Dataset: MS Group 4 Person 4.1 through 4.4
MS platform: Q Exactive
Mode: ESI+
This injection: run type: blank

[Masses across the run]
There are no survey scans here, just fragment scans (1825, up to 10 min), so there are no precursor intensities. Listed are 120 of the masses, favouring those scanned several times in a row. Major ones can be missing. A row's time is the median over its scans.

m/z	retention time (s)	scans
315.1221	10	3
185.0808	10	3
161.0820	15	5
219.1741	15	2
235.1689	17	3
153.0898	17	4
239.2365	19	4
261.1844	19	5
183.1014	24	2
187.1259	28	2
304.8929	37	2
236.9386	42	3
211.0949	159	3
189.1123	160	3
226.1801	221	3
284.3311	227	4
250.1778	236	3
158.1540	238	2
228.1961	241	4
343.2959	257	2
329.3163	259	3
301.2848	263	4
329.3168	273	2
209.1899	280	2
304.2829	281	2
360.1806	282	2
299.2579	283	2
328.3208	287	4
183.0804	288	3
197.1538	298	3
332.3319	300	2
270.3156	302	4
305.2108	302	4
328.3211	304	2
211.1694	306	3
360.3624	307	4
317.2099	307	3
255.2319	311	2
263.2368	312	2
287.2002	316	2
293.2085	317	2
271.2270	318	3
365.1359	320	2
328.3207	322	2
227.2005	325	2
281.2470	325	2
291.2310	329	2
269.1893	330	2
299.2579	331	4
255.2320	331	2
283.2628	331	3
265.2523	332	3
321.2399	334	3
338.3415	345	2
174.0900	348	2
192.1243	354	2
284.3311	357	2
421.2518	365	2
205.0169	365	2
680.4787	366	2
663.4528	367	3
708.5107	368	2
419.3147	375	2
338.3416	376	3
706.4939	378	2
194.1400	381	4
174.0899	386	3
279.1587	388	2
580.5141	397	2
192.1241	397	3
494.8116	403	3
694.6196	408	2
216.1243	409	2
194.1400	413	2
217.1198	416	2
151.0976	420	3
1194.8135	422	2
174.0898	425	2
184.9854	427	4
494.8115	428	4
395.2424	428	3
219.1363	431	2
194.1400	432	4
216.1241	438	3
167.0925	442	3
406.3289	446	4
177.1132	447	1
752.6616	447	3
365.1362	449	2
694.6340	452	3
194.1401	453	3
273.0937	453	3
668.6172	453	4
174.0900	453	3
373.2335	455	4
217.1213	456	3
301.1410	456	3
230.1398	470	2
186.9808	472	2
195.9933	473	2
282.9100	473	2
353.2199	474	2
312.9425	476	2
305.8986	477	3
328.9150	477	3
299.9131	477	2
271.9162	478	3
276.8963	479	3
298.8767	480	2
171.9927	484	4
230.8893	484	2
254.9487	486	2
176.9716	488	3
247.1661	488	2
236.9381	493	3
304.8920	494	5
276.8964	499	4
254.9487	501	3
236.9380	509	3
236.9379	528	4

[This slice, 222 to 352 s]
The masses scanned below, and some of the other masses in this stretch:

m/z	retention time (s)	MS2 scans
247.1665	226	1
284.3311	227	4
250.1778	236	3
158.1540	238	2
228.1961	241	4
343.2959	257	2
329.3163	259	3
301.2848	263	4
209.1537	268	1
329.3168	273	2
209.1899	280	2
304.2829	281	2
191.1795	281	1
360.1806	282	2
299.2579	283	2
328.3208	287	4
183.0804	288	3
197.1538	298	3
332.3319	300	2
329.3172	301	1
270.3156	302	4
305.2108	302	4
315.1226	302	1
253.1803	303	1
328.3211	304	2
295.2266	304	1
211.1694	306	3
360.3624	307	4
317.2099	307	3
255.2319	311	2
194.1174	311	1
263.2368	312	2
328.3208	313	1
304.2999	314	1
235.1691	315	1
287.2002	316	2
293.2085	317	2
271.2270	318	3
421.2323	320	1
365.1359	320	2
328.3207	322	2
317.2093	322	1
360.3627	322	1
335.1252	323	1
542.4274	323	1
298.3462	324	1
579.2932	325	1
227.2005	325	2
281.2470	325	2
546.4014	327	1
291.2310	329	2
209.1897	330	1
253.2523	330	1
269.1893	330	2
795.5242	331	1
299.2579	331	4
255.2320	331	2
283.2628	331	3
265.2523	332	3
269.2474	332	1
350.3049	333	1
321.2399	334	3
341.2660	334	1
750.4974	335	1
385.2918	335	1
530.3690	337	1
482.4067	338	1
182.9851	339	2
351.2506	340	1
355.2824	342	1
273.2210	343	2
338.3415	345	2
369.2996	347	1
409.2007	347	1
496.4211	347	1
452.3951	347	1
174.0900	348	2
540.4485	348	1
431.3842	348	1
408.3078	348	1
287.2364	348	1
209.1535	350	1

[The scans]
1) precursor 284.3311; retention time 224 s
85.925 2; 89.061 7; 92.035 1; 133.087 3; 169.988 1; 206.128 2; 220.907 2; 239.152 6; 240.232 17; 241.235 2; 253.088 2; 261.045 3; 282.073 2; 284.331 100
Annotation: Tentative composition C19H42N+. A better scan would help confirm this.

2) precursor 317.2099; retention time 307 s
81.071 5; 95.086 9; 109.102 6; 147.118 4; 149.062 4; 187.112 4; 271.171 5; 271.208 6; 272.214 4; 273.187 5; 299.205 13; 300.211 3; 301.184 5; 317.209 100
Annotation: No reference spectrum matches. No formula scored well. By mass alone: 147.118 C11H15+.

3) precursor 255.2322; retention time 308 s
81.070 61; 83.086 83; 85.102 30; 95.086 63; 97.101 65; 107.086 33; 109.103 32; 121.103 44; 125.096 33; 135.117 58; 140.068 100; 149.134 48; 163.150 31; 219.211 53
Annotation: Ion formula C16H31O2+; adduct and structure open. (p = 1.00). Class: Fatty Acyls.
Peak formulas, by exact mass: 81.070 C6H9+ (loss of C10H22O2) | 83.086 C6H11+ (loss of C10H20O2) | 85.102 C6H13+ (loss of C10H18O2) | 95.086 C7H11+ (loss of C9H20O2) | 97.101 C7H13+ (loss of C9H18O2) | 107.086 C8H11+ | 125.096 C8H13O+ (loss of C8H18O) | 135.117 C10H15+ | 219.211 C16H27+ (loss of 2 H2O)

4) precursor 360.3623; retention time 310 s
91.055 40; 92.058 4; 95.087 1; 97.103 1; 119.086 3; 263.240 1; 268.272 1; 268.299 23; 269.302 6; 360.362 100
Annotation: Ion formula C25H46N+; adduct and structure open. A better scan would help confirm this. (p = 0.98).
Peak formulas, by exact mass: 91.055 C7H7+ | 119.086 C9H11+ | 360.362 C25H46N+ (precursor)

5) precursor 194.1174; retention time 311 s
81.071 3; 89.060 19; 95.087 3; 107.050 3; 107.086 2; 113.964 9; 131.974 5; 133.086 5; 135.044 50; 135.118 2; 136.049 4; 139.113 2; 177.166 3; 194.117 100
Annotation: Ion formula C11H16NO2+; adduct and structure open. A better scan would help confirm this. (p = 0.98).
Peak formulas, by exact mass: 81.071 C6H9+ (loss of C5H7NO2) | 95.087 C7H11+ (loss of C4H5NO2) | 107.050 C7H7O+ (loss of C4H9NO) | 135.044 C8H7O2+ (loss of C3H9N) | 135.118 C10H15+ (loss of CHNO2) | 139.113 C9H15O+ (loss of C2HNO) | 194.117 C11H16NO2+ (precursor)

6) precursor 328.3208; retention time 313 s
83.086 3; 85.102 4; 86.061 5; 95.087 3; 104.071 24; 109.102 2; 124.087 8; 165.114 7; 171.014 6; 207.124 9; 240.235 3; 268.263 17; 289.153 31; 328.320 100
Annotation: Tentative composition C20H42NO2+.

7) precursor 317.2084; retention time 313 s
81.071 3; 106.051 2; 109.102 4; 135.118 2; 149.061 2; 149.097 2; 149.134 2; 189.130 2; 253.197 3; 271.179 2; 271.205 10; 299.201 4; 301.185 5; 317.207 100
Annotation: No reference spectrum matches. No formula scored well. Losses from the precursor: CH2O2 to 271.205. By mass alone: 106.051 C3H8NO3+.

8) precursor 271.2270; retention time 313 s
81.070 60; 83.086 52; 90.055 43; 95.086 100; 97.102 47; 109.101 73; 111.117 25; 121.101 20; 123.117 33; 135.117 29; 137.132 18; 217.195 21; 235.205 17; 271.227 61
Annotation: Likely formula C16H30O3 ([M+H]+, ion C16H31O3+). (p = 0.89).
Peak formulas, by exact mass: 81.070 C6H9+ (loss of C10H22O3) | 83.086 C6H11+ (loss of C10H20O3) | 95.086 C7H11+ (loss of C9H20O3) | 97.102 C7H13+ (loss of C9H18O3) | 109.101 C8H13+ (loss of C8H18O3) | 111.117 C8H15+ (loss of C8H16O3) | 121.101 C9H13+ | 123.117 C9H15+ (loss of C7H16O3) | 135.117 C10H15+ | 137.132 C10H17+ (loss of C6H14O3) | 217.195 C16H25+ (loss of 3 H2O) | 271.227 C16H31O3+ (precursor)

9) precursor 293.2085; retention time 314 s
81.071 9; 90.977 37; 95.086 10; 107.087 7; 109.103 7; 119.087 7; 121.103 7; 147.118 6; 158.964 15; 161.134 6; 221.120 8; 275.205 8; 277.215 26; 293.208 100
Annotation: Appears at about the same time as scan 8, and together they fit one molecule, C16H30O3, as [M+H]+ there and [M+Na]+ here. So this ion is probably C16H30NaO3+.

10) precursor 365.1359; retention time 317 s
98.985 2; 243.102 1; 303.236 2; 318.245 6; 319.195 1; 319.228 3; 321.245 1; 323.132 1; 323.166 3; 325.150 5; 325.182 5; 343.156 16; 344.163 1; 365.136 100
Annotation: Tentative composition C20H22NaO5+. A better scan would help confirm this.

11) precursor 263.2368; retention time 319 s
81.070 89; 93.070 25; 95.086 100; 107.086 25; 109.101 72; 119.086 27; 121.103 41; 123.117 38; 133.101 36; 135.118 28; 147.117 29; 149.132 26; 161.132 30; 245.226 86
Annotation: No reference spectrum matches. No formula scored well. By mass alone: 133.101 C10H13+, 123.117 C9H15+, 119.086 C9H11+, 109.101 C8H13+, 107.086 C8H11+, 95.086 C7H11+, 93.070 C7H9+, 81.070 C6H9+.

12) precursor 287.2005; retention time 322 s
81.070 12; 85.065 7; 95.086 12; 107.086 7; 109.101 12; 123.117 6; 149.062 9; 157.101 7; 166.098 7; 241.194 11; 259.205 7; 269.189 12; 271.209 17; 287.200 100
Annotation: Ion formula C19H27O2+; adduct and structure open. This ion alone may not settle the call.

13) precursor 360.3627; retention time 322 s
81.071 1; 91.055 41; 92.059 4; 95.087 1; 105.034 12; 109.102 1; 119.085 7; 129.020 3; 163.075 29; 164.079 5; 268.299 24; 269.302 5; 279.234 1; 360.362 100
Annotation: Ion formula C25H46N+; adduct and structure open. A better scan would help confirm this.

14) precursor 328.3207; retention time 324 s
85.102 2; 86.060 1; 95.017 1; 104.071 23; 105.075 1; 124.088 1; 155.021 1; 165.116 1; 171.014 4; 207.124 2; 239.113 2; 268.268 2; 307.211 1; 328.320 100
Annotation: Likely formula C20H41NO2 ([M+H]+, ion C20H42NO2+). (p = 0.71).
Peak formulas, by exact mass: 85.102 C6H13+ | 86.060 C4H8NO+ | 104.071 C4H10NO2+ | 328.320 C20H42NO2+ (precursor)

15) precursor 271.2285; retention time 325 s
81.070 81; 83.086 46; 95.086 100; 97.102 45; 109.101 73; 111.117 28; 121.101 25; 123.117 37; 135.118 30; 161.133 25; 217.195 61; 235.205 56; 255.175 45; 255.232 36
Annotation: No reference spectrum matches. No formula scored well. By mass alone: 123.117 C9H15+, 111.117 C8H15+, 109.101 C8H13+, 97.102 C7H13+, 95.086 C7H11+, 83.086 C6H11+, 81.070 C6H9+.

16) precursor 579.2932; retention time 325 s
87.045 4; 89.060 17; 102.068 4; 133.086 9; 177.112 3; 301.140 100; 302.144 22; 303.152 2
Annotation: Ion formula C32H44NaO8+; adduct and structure open.

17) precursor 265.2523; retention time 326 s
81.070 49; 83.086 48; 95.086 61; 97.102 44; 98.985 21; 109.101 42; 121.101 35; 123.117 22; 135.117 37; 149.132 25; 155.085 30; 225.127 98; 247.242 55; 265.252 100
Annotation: Ion formula C18H33O+; adduct and structure open. (p = 1.00).
Peak formulas, by exact mass: 81.070 C6H9+ (loss of C12H24O) | 83.086 C6H11+ (loss of C12H22O) | 95.086 C7H11+ (loss of C11H22O) | 97.102 C7H13+ (loss of C11H20O) | 109.101 C8H13+ (loss of C10H20O) | 121.101 C9H13+ (loss of C9H20O) | 123.117 C9H15+ (loss of C9H18O) | 135.117 C10H15+ (loss of C8H18O) | 149.132 C11H17+ (loss of C7H16O) | 265.252 C18H33O+ (precursor)

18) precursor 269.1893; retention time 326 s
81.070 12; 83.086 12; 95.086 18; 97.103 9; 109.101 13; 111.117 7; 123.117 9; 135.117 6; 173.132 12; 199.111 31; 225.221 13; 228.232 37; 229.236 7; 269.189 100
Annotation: Tentative composition C19H25O+. A better scan would help confirm this. (p = 0.72).
Peak formulas, by exact mass: 81.070 C6H9+ (loss of C13H16O) | 83.086 C6H11+ (loss of C13H14O) | 95.086 C7H11+ (loss of C12H14O) | 109.101 C8H13+ (loss of C11H12O) | 111.117 C8H15+ (loss of C11H10O) | 123.117 C9H15+ (loss of C10H10O) | 135.117 C10H15+ (loss of C9H10O) | 173.132 C13H17+ (loss of C6H8O) | 199.111 C14H15O+ (loss of C5H10) | 269.189 C19H25O+ (precursor)

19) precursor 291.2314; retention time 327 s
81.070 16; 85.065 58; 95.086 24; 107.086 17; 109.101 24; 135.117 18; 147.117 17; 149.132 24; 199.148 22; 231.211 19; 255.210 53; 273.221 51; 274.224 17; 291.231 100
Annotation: Likely formula C19H30O2 ([M+H]+, ion C19H31O2+).

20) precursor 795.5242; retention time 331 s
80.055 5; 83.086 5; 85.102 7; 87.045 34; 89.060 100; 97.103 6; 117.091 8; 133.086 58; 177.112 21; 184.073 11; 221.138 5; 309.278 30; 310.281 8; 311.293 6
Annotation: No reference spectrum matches. No formula scored well. By mass alone: 133.086 C6H13O3+, 117.091 C6H13O2+, 89.060 C4H9O2+, 87.045 C4H7O2+, 85.102 C6H13+, 83.086 C6H11+.

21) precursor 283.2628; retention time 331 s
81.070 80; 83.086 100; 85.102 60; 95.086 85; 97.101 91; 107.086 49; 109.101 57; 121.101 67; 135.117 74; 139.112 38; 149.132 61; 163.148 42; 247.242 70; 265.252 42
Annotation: Likely formula C18H34O2 ([M+H]+, ion C18H35O2+). (p = 0.87). Class: Fatty Acyls.
Peak formulas, by exact mass: 81.070 C6H9+ | 83.086 C6H11+ | 85.102 C6H13+ (loss of C12H22O2) | 95.086 C7H11+ (loss of C11H24O2) | 97.101 C7H13+ (loss of C11H22O2) | 107.086 C8H11+ | 109.101 C8H13+ (loss of C10H22O2) | 121.101 C9H13+ | 135.117 C10H15+ | 139.112 C9H15O+ (loss of C9H20O) | 149.132 C11H17+

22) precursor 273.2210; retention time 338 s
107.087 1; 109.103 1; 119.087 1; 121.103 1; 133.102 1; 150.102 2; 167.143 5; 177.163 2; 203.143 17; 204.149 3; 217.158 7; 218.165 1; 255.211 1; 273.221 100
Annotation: Likely formula C19H28O ([M+H]+, ion C19H29O+). A better scan would help confirm this. (p = 0.85).
Peak formulas, by exact mass: 119.087 C9H11+ (loss of C10H18O) | 133.102 C10H13+ (loss of C9H16O) | 167.143 C11H19O+ (loss of C8H10) | 203.143 C14H19O+ (loss of C5H10) | 217.158 C15H21O+ (loss of C4H8) | 255.211 C19H27+ (loss of H2O) | 273.221 C19H29O+ (precursor)

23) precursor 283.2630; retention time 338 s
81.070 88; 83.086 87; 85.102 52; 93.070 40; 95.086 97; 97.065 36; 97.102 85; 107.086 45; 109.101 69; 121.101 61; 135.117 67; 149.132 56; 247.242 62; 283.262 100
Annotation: Likely formula C18H34O2 ([M+H]+, ion C18H35O2+). (p = 0.87). Class: Fatty Acyls.
Peak formulas, by exact mass: 81.070 C6H9+ | 83.086 C6H11+ | 85.102 C6H13+ (loss of C12H22O2) | 93.070 C7H9+ | 95.086 C7H11+ (loss of C11H24O2) | 97.065 C6H9O+ (loss of C12H26O) | 97.102 C7H13+ (loss of C11H22O2) | 107.086 C8H11+ | 109.101 C8H13+ (loss of C10H22O2) | 121.101 C9H13+ | 135.117 C10H15+ | 149.132 C11H17+ | 283.262 C18H35O2+ (precursor)

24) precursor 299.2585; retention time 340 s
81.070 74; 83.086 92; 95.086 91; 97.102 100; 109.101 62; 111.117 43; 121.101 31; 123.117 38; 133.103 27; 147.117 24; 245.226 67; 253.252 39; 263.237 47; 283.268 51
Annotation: Likely formula C18H34O3 ([M+H]+, ion C18H35O3+). (p = 0.79).
Peak formulas, by exact mass: 81.070 C6H9+ | 83.086 C6H11+ | 95.086 C7H11+ | 97.102 C7H13+ | 109.101 C8H13+ (loss of C10H22O3) | 111.117 C8H15+ (loss of C10H20O3) | 121.101 C9H13+ | 123.117 C9H15+ (loss of C9H20O3) | 147.117 C11H15+ | 263.237 C18H31O+ (loss of 2 H2O)
Candidates for C18H34O3 [M+H]+, with the chance of each: FA 18:1+1O, CCCCCCCCC1OC1CCCCCCCC(=O)O 0.31 | 10-Oxooctadecanoic acid, CCCCCCCCC(=O)CCCCCCCCC(=O)O 0.05 | 12-Oxooctadecanoic acid, CCCCCCC(=O)CCCCCCCCCCC(=O)O 0.04 | something else 0.60

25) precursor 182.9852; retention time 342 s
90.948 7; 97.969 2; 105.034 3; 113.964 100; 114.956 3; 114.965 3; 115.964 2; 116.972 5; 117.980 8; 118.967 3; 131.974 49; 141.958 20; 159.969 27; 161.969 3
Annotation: Likely inorganic or metal-containing ion. (p = 0.80)

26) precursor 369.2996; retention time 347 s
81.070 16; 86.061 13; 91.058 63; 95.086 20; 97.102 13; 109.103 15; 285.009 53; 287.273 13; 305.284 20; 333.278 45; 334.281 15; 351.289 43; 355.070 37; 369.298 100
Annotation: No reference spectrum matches. No formula scored well. Losses from the precursor: CH2O2 + H2O to 305.284. By mass alone: 97.102 C7H13+, 95.086 C7H11+, 81.070 C6H9+.

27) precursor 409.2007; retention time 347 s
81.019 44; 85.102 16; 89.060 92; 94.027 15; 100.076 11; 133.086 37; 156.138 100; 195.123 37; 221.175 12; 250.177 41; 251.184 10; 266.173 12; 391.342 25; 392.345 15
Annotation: Tentative composition C25H29O5+. The call may need more than this one scan. (p = 0.55).
Peak formulas, by exact mass: 85.102 C6H13+ | 195.123 C8H19O5+

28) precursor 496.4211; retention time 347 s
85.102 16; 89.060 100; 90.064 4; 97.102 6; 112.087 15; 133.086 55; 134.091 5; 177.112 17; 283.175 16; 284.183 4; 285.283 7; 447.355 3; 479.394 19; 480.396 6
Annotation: [M+NH4]+ of C26H54O7; a weak lead is 3,6,9,12,15,18-Hexaoxadotriacontan-1-ol, CCCCCCCCCCCCCCOCCOCCOCCOCCOCCOCCO or something close to it. (p = 0.58). Class: Organooxygen compounds.
Peak formulas, by exact mass: 85.102 C6H13+ | 97.102 C7H13+

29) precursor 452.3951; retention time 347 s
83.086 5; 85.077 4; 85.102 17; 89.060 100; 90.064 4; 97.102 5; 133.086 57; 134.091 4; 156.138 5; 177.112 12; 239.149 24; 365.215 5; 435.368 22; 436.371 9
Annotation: [M+NH4]+ of C24H50O6; a weak lead is CCCCCCCCCCCCCCOCCOCCOCCOCCOCCO or something close to it. (p = 0.55). Class: Organooxygen compounds.
Peak formulas, by exact mass: 83.086 C6H11+ | 85.102 C6H13+ | 97.102 C7H13+ | 156.138 C9H18NO+ | 239.149 C10H23O6+ | 435.368 C24H51O6+ (loss of NH3)

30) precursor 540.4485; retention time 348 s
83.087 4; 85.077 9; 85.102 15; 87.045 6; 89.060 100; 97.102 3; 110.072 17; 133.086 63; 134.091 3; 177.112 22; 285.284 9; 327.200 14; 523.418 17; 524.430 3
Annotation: [M+NH4]+ of C28H58O8; a weak lead is CCCCCCCCCCCCCCOCCOCCOCCOCCOCCOCCOCCO or something close to it. (p = 0.52). Class: Organooxygen compounds.
Peak formulas, by exact mass: 85.102 C6H13+ | 87.045 C4H7O2+

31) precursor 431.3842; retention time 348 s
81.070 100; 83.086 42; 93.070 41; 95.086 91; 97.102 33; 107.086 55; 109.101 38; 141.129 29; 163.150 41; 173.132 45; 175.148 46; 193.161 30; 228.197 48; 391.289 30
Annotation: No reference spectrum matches. No formula scored well. By mass alone: 109.101 C8H13+, 107.086 C8H11+, 95.086 C7H11+, 93.070 C7H9+, 83.086 C6H11+, 81.070 C6H9+.

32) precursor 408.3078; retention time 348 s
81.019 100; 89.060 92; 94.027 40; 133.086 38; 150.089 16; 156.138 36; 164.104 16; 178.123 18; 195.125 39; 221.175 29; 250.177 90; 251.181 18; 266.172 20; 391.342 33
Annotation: Tentative composition C22H43NNaO4+. (p = 0.67).
Peak formulas, by exact mass: 94.027 C3H5NNaO+ | 150.089 C7H13NNaO+ | 156.138 C9H18NO+ | 164.104 C8H15NNaO+ | 178.123 C11H16NO+ | 195.125 C11H17NO2+• | 221.175 C11H25O4+ (loss of C11H18NNa)

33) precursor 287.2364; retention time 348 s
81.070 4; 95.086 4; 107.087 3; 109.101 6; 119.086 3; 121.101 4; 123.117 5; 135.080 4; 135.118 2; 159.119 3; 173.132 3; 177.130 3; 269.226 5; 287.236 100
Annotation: Ion formula C20H31O+; adduct and structure open. A better scan would help confirm this.

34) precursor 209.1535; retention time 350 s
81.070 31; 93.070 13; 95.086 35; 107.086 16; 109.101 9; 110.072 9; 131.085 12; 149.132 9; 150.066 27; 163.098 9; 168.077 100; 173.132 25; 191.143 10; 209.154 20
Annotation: Ion formula C13H21O2+; adduct and structure open. (p = 0.97).
Peak formulas, by exact mass: 81.070 C6H9+ (loss of C7H12O2) | 93.070 C7H9+ (loss of C6H12O2) | 95.086 C7H11+ (loss of C6H10O2) | 107.086 C8H11+ (loss of C5H10O2) | 109.101 C8H13+ (loss of C5H8O2) | 131.085 C10H11+ | 149.132 C11H17+ (loss of C2H4O2) | 173.132 C13H17+ (loss of 2 H2O) | 191.143 C13H19O+ (loss of H2O) | 209.154 C13H21O2+ (precursor)

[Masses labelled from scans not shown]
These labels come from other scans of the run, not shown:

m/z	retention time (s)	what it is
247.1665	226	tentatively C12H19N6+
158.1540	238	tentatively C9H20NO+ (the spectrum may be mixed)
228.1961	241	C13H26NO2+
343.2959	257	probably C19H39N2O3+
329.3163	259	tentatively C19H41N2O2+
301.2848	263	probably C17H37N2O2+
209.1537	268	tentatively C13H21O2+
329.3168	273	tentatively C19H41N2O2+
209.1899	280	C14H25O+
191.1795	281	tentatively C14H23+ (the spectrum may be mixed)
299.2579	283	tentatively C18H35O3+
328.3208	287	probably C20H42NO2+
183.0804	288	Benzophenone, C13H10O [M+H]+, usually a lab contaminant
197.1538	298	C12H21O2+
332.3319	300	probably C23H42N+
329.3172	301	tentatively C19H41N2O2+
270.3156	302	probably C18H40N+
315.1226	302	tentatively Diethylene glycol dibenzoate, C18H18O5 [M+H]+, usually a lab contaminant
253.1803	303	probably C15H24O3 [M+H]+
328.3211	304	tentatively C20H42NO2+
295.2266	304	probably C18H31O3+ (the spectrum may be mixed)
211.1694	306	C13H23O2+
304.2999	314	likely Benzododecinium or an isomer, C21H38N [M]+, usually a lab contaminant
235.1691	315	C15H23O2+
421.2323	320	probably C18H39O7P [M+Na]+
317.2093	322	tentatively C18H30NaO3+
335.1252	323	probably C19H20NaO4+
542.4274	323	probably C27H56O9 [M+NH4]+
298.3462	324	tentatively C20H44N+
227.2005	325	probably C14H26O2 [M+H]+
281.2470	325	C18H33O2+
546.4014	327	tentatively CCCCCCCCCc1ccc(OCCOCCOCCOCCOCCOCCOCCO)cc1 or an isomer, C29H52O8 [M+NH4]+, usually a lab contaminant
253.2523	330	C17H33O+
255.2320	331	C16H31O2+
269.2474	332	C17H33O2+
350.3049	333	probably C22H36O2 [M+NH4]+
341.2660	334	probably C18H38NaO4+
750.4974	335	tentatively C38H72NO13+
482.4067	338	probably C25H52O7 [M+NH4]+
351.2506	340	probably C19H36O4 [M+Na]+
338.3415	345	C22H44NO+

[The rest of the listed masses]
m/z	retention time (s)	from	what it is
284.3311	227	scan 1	tentatively C19H42N+
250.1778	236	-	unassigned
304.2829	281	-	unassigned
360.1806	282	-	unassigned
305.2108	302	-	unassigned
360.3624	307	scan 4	probably C25H46N+
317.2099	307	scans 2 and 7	unassigned
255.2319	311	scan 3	C16H31O2+
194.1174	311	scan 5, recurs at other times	probably C11H16NO2+ (perhaps background, or a peak's tail)
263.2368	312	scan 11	unassigned
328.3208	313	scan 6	tentatively C20H42NO2+
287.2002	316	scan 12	probably C19H27O2+
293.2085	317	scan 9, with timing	probably [M+Na]+ of the molecule that gives 271.2270 (C16H30O3)
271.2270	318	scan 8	probably C16H30O3 [M+H]+
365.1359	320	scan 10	tentatively C20H22NaO5+
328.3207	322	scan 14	probably C20H41NO2 [M+H]+
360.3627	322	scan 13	probably C25H46N+
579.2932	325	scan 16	probably C32H44NaO8+
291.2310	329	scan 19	probably C19H30O2 [M+H]+
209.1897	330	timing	probably [M+H-H2O]+ of the molecule that gives 227.2005 (C14H26O2)
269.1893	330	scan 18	tentatively C19H25O+
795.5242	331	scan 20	unassigned
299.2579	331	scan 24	probably C18H34O3 [M+H]+
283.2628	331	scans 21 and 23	probably C18H34O2 [M+H]+
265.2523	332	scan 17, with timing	probably [M+H-H2O]+ of the molecule that gives 283.2628 (C18H34O2)
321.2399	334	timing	probably [M+Na]+ of the molecule that gives 299.2579 (C18H34O3)
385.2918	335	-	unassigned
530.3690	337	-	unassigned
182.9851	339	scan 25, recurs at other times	probably an inorganic or metal-containing ion (perhaps background, or a peak's tail)
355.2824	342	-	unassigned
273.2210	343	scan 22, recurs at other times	probably C19H28O [M+H]+ (perhaps background, or a peak's tail)
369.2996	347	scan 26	unassigned
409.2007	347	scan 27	tentatively C25H29O5+
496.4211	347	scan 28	tentatively 3,6,9,12,15,18-Hexaoxadotriacontan-1-ol or an isomer, C26H54O7 [M+NH4]+, usually a lab contaminant
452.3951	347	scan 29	tentatively CCCCCCCCCCCCCCOCCOCCOCCOCCOCCO or an isomer, C24H50O6 [M+NH4]+, usually a lab contaminant
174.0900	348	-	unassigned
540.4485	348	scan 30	tentatively CCCCCCCCCCCCCCOCCOCCOCCOCCOCCOCCOCCO or an isomer, C28H58O8 [M+NH4]+, usually a lab contaminant
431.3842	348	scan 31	unassigned
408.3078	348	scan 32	tentatively C22H43NNaO4+
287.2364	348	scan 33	probably C20H31O+
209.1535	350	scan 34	C13H21O2+

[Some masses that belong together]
- At 318 s, 2 masses probably come from one molecule, C16H30O3: 271.2270 [M+H]+ and 293.2085 [M+Na]+.
- At 325 s, 2 masses probably come from one molecule, C14H26O2: 227.2005 [M+H]+ and 209.1897 [M+H-H2O]+.
- At 331 s, 2 masses probably come from one molecule, C18H34O3: 299.2579 [M+H]+ and 321.2399 [M+Na]+.
- At 331 s, 2 masses probably come from one molecule, C18H34O2: 283.2628 [M+H]+ and 265.2523 [M+H-H2O]+.